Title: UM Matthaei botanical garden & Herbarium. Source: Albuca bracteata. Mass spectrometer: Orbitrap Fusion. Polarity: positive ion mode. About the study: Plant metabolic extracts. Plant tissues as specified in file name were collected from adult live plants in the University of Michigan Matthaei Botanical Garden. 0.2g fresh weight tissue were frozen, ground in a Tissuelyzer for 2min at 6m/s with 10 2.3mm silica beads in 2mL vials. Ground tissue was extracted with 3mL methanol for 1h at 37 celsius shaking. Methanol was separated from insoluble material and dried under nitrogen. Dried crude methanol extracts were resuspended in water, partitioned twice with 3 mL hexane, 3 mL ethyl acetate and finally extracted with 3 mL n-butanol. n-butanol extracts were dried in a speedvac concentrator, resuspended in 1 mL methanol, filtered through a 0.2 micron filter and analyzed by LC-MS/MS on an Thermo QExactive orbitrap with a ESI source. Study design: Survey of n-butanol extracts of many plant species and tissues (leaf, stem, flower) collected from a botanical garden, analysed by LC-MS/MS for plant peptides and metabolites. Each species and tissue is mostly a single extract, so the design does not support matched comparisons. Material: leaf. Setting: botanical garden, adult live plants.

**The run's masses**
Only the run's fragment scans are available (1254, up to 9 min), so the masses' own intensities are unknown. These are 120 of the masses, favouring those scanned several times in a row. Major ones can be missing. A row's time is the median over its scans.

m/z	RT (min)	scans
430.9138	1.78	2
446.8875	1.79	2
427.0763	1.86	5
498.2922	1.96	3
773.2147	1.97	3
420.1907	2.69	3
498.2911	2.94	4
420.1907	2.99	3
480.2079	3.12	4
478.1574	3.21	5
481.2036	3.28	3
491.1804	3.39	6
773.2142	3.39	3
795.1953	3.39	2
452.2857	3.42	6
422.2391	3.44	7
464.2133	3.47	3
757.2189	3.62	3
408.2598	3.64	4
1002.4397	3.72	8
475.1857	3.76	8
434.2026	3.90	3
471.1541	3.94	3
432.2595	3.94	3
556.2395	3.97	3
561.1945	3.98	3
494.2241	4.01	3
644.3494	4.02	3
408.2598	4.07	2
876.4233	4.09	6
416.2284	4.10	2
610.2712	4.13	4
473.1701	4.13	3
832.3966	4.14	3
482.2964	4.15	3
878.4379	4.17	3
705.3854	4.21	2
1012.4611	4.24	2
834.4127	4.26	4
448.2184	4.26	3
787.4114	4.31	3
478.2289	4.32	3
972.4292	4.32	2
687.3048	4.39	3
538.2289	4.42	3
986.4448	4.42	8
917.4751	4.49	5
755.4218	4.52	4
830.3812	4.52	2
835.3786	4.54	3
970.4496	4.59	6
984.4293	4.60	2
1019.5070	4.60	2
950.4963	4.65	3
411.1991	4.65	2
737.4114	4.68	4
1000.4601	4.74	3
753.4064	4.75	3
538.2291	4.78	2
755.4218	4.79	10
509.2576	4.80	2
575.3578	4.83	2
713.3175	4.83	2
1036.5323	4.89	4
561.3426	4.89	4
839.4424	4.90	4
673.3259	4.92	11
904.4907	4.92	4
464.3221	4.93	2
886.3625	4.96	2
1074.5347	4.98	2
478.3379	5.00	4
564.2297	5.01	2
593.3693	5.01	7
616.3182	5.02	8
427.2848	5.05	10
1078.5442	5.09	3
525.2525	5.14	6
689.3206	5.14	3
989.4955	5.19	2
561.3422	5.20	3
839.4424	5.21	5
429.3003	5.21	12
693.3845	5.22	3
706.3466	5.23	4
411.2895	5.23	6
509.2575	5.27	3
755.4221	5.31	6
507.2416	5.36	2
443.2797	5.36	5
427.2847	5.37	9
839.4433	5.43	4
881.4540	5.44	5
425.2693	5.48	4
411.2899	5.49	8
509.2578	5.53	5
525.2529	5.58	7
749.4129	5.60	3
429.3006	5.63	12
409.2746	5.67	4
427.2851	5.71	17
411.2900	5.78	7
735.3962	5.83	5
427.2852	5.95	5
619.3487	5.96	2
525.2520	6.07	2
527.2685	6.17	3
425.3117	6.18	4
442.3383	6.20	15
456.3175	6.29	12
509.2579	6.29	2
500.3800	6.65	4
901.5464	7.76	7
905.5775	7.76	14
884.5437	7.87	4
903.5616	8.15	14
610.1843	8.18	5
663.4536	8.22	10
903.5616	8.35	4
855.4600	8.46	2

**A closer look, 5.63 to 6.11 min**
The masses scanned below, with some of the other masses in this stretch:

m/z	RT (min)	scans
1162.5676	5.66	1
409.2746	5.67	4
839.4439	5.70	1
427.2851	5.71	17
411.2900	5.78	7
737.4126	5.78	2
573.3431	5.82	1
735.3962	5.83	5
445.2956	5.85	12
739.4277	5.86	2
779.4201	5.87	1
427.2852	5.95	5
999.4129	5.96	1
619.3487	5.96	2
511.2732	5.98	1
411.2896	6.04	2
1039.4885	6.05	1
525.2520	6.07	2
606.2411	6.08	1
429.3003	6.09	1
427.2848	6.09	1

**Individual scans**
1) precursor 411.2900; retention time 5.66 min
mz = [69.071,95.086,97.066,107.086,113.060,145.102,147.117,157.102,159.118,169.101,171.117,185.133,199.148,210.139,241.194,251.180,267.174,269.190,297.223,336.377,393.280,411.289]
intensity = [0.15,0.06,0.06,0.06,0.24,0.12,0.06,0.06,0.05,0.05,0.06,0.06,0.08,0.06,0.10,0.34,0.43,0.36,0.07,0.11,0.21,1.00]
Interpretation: The ion is C27H39O3+. Likely class: Steroids and steroid derivatives.
Peak assignments:
  411.289: precursor
  393.280: C27H37O2+ (loss of H2O)
  297.223: C21H29O+
  269.190: C19H25O+
  267.174: C19H23O+
  251.180: C19H23+
  241.194: C18H25+
  199.148: C15H19+
  185.133: C14H17+
  171.117: C13H15+
  169.101: C13H13+
  157.102: C12H13+
  147.117: C11H15+
  145.102: C11H13+
  113.060: C6H9O2+
  107.086: C8H11+
  97.066: C6H9O+
  95.086: C7H11+
  69.071: C5H9+

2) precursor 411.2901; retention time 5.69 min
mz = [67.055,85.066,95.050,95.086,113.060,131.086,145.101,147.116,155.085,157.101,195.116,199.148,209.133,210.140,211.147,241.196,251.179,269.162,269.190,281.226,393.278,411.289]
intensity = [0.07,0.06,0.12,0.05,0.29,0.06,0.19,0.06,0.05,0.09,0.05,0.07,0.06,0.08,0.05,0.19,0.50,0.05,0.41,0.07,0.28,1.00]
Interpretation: The ion is C27H39O3+. Likely class: Steroids and steroid derivatives.
Peak assignments:
  411.289: precursor
  393.278: C27H37O2+ (loss of H2O)
  281.226: C21H29+
  269.190: C19H25O+
  251.179: C19H23+
  241.196: C18H25+
  211.147: C16H19+
  210.140: C16H18+•
  209.133: C16H17+
  199.148: C15H19+
  195.116: C15H15+
  157.101: C12H13+
  155.085: C12H11+
  147.116: C11H15+
  145.101: C11H13+
  131.086: C10H11+
  113.060: C6H9O2+
  95.086: C7H11+
  95.050: C6H7O+
  85.066: C5H9O+
  67.055: C5H7+

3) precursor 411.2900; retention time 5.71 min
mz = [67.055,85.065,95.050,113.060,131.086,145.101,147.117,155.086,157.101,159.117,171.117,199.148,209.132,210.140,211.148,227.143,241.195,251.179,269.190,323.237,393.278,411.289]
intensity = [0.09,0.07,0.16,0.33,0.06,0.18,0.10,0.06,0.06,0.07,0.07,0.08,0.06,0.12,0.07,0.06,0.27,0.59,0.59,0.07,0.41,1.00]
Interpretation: The ion is C27H39O3+.
Peak assignments:
  411.289: precursor
  393.278: C27H37O2+ (loss of H2O)
  323.237: C23H31O+ (loss of C4H8O2)
  269.190: C19H25O+
  251.179: C19H23+
  241.195: C18H25+
  227.143: C16H19O+
  211.148: C16H19+
  210.140: C16H18+•
  209.132: C16H17+
  199.148: C15H19+
  171.117: C13H15+
  159.117: C12H15+
  157.101: C12H13+
  155.086: C12H11+
  147.117: C11H15+
  145.101: C11H13+
  131.086: C10H11+
  113.060: C6H9O2+
  95.050: C6H7O+
  85.065: C5H9O+
  67.055: C5H7+

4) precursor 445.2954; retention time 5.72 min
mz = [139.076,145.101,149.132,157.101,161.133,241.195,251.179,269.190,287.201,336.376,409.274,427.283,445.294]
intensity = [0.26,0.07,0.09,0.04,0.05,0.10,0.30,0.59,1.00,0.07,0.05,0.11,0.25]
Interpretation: The ion is C27H41O5+. Likely class: Steroids and steroid derivatives.
Peak assignments:
  445.294: precursor
  427.283: C27H39O4+ (loss of H2O)
  409.274: C27H37O3+ (loss of 2 H2O)
  287.201: C19H27O2+
  269.190: C19H25O+
  251.179: C19H23+
  241.195: C18H25+
  161.133: C12H17+
  157.101: C12H13+
  149.132: C11H17+
  145.101: C11H13+
  139.076: C8H11O2+

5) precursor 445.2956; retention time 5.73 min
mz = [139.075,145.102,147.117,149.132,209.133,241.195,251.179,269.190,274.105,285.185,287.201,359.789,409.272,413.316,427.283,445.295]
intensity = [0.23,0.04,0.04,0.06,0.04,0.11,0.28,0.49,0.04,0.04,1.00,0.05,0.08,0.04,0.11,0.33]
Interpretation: The ion is C27H41O5+. Likely class: Steroids and steroid derivatives.
Peak assignments:
  445.295: precursor
  427.283: C27H39O4+ (loss of H2O)
  287.201: C19H27O2+
  285.185: C19H25O2+
  269.190: C19H25O+
  251.179: C19H23+
  241.195: C18H25+
  209.133: C16H17+
  149.132: C11H17+
  147.117: C11H15+
  145.102: C11H13+
  139.075: C8H11O2+

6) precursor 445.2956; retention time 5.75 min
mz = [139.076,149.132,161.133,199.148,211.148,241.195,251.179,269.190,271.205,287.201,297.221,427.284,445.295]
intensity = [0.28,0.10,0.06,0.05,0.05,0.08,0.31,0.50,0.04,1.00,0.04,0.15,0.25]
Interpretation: The ion is C27H41O5+. Likely class: Steroids and steroid derivatives.
Peak assignments:
  445.295: precursor
  427.284: C27H39O4+ (loss of H2O)
  297.221: C21H29O+
  287.201: C19H27O2+
  271.205: C19H27O+
  269.190: C19H25O+
  251.179: C19H23+
  241.195: C18H25+
  211.148: C16H19+
  199.148: C15H19+
  161.133: C12H17+
  149.132: C11H17+
  139.076: C8H11O2+

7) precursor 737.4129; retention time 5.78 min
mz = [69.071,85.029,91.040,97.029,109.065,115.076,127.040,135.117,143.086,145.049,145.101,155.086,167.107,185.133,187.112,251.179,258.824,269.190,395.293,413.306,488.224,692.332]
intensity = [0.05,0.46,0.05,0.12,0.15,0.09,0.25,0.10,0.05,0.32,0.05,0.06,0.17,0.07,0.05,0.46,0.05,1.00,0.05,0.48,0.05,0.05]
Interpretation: The ion is C39H61O13+. Likely class: Steroids and steroid derivatives.
Peak assignments:
  413.306: C27H41O3+
  395.293: C27H39O2+
  269.190: C19H25O+
  251.179: C19H23+
  187.112: C13H15O+
  185.133: C14H17+
  167.107: C10H15O2+
  155.086: C12H11+
  145.101: C11H13+
  145.049: C6H9O4+
  143.086: C11H11+
  135.117: C10H15+
  127.040: C6H7O3+
  115.076: C6H11O2+
  109.065: C7H9O+
  97.029: C5H5O2+
  91.040: C3H7O3+
  85.029: C4H5O2+

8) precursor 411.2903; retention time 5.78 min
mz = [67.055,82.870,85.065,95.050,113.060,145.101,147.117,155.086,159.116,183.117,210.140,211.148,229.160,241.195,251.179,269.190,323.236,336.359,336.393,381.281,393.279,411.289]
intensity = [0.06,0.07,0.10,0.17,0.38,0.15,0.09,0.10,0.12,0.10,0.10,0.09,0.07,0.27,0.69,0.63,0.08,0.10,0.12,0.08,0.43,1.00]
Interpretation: The ion is C27H39O3+.
Peak assignments:
  411.289: precursor
  393.279: C27H37O2+ (loss of H2O)
  381.281: C26H37O2+ (loss of CH2O)
  323.236: C23H31O+ (loss of C4H8O2)
  269.190: C19H25O+
  251.179: C19H23+
  241.195: C18H25+
  229.160: C16H21O+
  211.148: C16H19+
  210.140: C16H18+•
  183.117: C14H15+
  159.116: C12H15+
  155.086: C12H11+
  147.117: C11H15+
  145.101: C11H13+
  113.060: C6H9O2+
  95.050: C6H7O+
  85.065: C5H9O+
  67.055: C5H7+

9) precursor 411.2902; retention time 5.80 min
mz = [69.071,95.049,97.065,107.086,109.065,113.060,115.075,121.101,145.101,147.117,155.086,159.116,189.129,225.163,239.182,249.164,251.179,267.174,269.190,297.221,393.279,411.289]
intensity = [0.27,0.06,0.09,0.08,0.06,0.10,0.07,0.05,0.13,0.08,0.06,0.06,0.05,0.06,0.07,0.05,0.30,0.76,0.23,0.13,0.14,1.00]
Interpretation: The ion is C27H39O3+. Likely class: Steroids and steroid derivatives.
Peak assignments:
  411.289: precursor
  393.279: C27H37O2+ (loss of H2O)
  297.221: C21H29O+
  269.190: C19H25O+
  267.174: C19H23O+
  251.179: C19H23+
  249.164: C19H21+
  225.163: C17H21+
  159.116: C12H15+
  155.086: C12H11+
  147.117: C11H15+
  145.101: C11H13+
  121.101: C9H13+
  115.075: C6H11O2+
  113.060: C6H9O2+
  109.065: C7H9O+
  107.086: C8H11+
  97.065: C6H9O+
  95.049: C6H7O+
  69.071: C5H9+

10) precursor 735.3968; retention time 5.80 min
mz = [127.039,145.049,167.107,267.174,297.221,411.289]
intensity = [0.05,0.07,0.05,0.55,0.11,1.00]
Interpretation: The ion is C39H59O13+. Likely class: Steroids and steroid derivatives.
Peak assignments:
  411.289: C27H39O3+
  297.221: C21H29O+
  267.174: C19H23O+
  167.107: C10H15O2+
  145.049: C6H9O4+
  127.039: C6H7O3+

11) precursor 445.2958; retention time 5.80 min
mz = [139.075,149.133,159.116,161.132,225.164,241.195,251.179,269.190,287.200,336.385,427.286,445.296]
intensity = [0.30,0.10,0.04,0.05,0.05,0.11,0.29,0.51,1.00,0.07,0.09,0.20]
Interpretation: The ion is C27H41O5+. Likely class: Steroids and steroid derivatives.
Peak assignments:
  445.296: precursor
  427.286: C27H39O4+ (loss of H2O)
  287.200: C19H27O2+
  269.190: C19H25O+
  251.179: C19H23+
  241.195: C18H25+
  225.164: C17H21+
  161.132: C12H17+
  159.116: C12H15+
  149.133: C11H17+
  139.075: C8H11O2+

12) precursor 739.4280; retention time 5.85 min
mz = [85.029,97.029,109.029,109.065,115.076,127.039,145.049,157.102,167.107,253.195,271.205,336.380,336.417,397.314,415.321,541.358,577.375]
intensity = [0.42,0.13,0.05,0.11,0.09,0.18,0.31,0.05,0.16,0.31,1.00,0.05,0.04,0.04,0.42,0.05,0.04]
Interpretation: [M+H]+ of C39H62O13; a weak lead is Funkioside C, CC1CCC2(OC1)OC1CC3C4CC=C5CC(OC6OC(CO)C(OC7OC(CO)C(O)C(O)C7O)C(O)C6O)CCC5(C)C4CCC3(C)C1C2C or something close to it. Likely class: Steroids and steroid derivatives.
Possible structures (probability):
  Funkioside C, CC1CCC2(OC1)OC1CC3C4CC=C5CC(OC6OC(CO)C(OC7OC(CO)C(O)C(O)C7O)C(O)C6O)CCC5(C)C4CCC3(C)C1C2C as [M+H]+ 0.06
  Melongoside F, CC1CCC2(OC1)OC1CC3C4CC=C5CC(OC6OC(CO)C(O)C(O)C6OC6OC(CO)C(O)C(O)C6O)CCC5(C)C4CCC3(C)C1C2C as [M+H]+ 0.05
  CC1CCC2(OC1)OC1CC3C4CC=C5CC(OC6OC(CO)C(O)C(OC7OC(CO)C(O)C(O)C7O)C6O)CCC5(C)C4CCC3(C)C1C2C as [M+H]+ 0.03
  CC1CCC2(OC1)OC1C(O)C3C4CCC5CC(OC6OC(CO)C(O)C(O)C6OC6OC(CO)C(O)C(O)C6O)CCC5(C)C4CCC3(C)C1C2C as [M+H-H2O]+ 0.03
  CC(CCC1(O)OC2CC3C4CC=C5CC(OC6OC(CO)C(O)C(O)C6O)CCC5(C)C4CCC3(C)C2C1C)COC1OC(CO)C(O)C(O)C1O as [M+H-H2O]+ 0.03
  not listed 0.80
Peak assignments:
  577.375: C33H53O8+
  541.358: C26H53O11+
  415.321: C27H43O3+
  271.205: C19H27O+
  253.195: C19H25+
  167.107: C10H15O2+
  157.102: C12H13+
  145.049: C6H9O4+
  127.039: C6H7O3+
  115.076: C6H11O2+
  109.065: C7H9O+
  109.029: C6H5O2+
  97.029: C5H5O2+
  85.029: C4H5O2+

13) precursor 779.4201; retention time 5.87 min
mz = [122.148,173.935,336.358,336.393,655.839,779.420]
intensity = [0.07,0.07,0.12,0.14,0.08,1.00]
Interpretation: The ion is C41H63O14+. This scan alone may not settle the call.

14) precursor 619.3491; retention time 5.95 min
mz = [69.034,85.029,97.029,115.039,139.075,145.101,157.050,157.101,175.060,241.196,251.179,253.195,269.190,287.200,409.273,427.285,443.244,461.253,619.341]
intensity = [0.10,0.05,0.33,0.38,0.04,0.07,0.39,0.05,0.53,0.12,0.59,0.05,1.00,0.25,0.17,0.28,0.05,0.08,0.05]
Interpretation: Likely formula C34H50O10 ([M+H]+, ion C34H51O10+). Likely class: Steroids and steroid derivatives.
Peak assignments:
  619.341: precursor
  461.253: C26H37O7+
  443.244: C26H35O6+
  427.285: C27H39O4+
  409.273: C27H37O3+
  287.200: C19H27O2+
  269.190: C19H25O+
  253.195: C19H25+
  251.179: C19H23+
  241.196: C18H25+
  175.060: C7H11O5+
  157.101: C12H13+
  157.050: C7H9O4+
  145.101: C11H13+
  139.075: C8H11O2+
  115.039: C5H7O3+
  97.029: C5H5O2+
  85.029: C4H5O2+
  69.034: C4H5O+

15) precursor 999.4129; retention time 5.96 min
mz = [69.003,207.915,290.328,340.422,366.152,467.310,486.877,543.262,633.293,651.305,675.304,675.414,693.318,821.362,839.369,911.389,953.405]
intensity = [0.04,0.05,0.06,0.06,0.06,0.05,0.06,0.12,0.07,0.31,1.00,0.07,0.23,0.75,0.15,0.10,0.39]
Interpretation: Neutral losses: CH2O2 to 953.405, C12H20O10 to 675.304. Formula: undetermined. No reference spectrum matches.

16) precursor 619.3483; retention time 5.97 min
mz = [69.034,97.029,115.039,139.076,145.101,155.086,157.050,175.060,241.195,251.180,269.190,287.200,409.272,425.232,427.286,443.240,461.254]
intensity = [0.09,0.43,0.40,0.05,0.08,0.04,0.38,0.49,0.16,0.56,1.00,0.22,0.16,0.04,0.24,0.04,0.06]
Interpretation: Likely formula C34H50O10 ([M+H]+, ion C34H51O10+). Likely class: Steroids and steroid derivatives.
Peak assignments:
  461.254: C26H37O7+
  427.286: C27H39O4+
  425.232: C26H33O5+
  409.272: C27H37O3+
  287.200: C19H27O2+
  269.190: C19H25O+
  251.180: C19H23+
  241.195: C18H25+
  175.060: C7H11O5+
  157.050: C7H9O4+
  155.086: C12H11+
  145.101: C11H13+
  139.076: C8H11O2+
  115.039: C5H7O3+
  97.029: C5H5O2+
  69.034: C4H5O+

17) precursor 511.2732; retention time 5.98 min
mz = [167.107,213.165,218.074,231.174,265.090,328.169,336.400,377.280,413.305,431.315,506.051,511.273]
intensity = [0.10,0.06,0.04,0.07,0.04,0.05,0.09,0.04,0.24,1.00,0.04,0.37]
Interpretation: Neutral losses: SO3 to 431.315. Formula candidates: C28H39N4O3S+ 0.09. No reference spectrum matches.

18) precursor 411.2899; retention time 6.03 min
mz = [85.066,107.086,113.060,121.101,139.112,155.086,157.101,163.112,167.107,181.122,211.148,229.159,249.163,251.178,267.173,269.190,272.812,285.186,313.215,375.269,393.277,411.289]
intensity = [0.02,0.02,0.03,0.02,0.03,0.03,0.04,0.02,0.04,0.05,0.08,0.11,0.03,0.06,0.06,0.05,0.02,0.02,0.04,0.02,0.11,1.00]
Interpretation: The ion is C27H39O3+.
Peak assignments:
  411.289: precursor
  375.269: C27H35O+ (loss of 2 H2O)
  313.215: C21H29O2+ (loss of C6H10O)
  285.186: C19H25O2+
  269.190: C19H25O+
  267.173: C19H23O+
  249.163: C19H21+
  229.159: C16H21O+
  211.148: C16H19+
  181.122: C11H17O2+
  167.107: C10H15O2+
  163.112: C11H15O+
  157.101: C12H13+
  155.086: C12H11+
  139.112: C9H15O+
  121.101: C9H13+
  113.060: C6H9O2+
  107.086: C8H11+
  85.066: C5H9O+

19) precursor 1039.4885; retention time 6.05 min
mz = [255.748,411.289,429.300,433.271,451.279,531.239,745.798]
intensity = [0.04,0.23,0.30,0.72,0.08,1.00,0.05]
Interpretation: Tentative composition C46H80NaO24+. This ion alone may not settle the call.
Peak assignments:
  429.300: C27H41O4+

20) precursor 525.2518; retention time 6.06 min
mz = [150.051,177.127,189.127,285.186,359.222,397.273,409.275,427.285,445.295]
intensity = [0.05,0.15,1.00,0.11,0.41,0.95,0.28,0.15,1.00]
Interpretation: Tentative composition C27H41O8S+.
Peak assignments:
  445.295: C27H41O5+ (loss of SO3)
  427.285: C27H39O4+ (loss of H2O4S)
  397.273: C26H37O3+
  359.222: C22H31O4+
  285.186: C19H25O2+
  189.127: C13H17O+
  177.127: C12H17O+

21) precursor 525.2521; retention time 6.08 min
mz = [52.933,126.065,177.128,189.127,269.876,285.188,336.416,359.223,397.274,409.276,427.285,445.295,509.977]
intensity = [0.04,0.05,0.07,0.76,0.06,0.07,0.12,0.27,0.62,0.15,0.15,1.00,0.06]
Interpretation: Tentative composition C27H41O8S+.
Peak assignments:
  445.295: C27H41O5+ (loss of SO3)
  427.285: C27H39O4+ (loss of H2O4S)
  409.276: C24H41O3S+
  397.274: C26H37O3+
  359.223: C22H31O4+
  285.188: C16H29O2S+
  189.127: C13H17O+
  177.128: C12H17O+

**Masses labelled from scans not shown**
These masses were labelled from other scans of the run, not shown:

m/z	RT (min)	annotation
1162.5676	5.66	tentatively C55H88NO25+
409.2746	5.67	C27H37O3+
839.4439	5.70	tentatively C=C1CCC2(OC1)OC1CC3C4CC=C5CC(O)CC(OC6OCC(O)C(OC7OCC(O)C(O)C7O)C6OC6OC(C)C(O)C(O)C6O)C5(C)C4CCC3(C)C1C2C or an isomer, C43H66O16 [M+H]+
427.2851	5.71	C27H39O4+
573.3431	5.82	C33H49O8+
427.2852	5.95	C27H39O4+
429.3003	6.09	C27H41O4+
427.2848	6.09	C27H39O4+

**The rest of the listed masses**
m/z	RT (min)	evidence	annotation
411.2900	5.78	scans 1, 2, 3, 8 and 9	C27H39O3+
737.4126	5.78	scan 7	C39H61O13+
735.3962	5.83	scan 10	C39H59O13+
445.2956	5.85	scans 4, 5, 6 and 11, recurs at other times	C27H41O5+ (perhaps background, or a peak's tail)
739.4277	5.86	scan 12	tentatively Funkioside C or an isomer, C39H62O13 [M+H]+
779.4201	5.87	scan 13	probably C41H63O14+
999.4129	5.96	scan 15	unlabelled
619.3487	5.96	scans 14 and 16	probably C34H50O10 [M+H]+
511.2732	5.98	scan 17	unlabelled
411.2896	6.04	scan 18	C27H39O3+
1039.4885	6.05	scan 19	tentatively C46H80NaO24+
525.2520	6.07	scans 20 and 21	tentatively C27H41O8S+
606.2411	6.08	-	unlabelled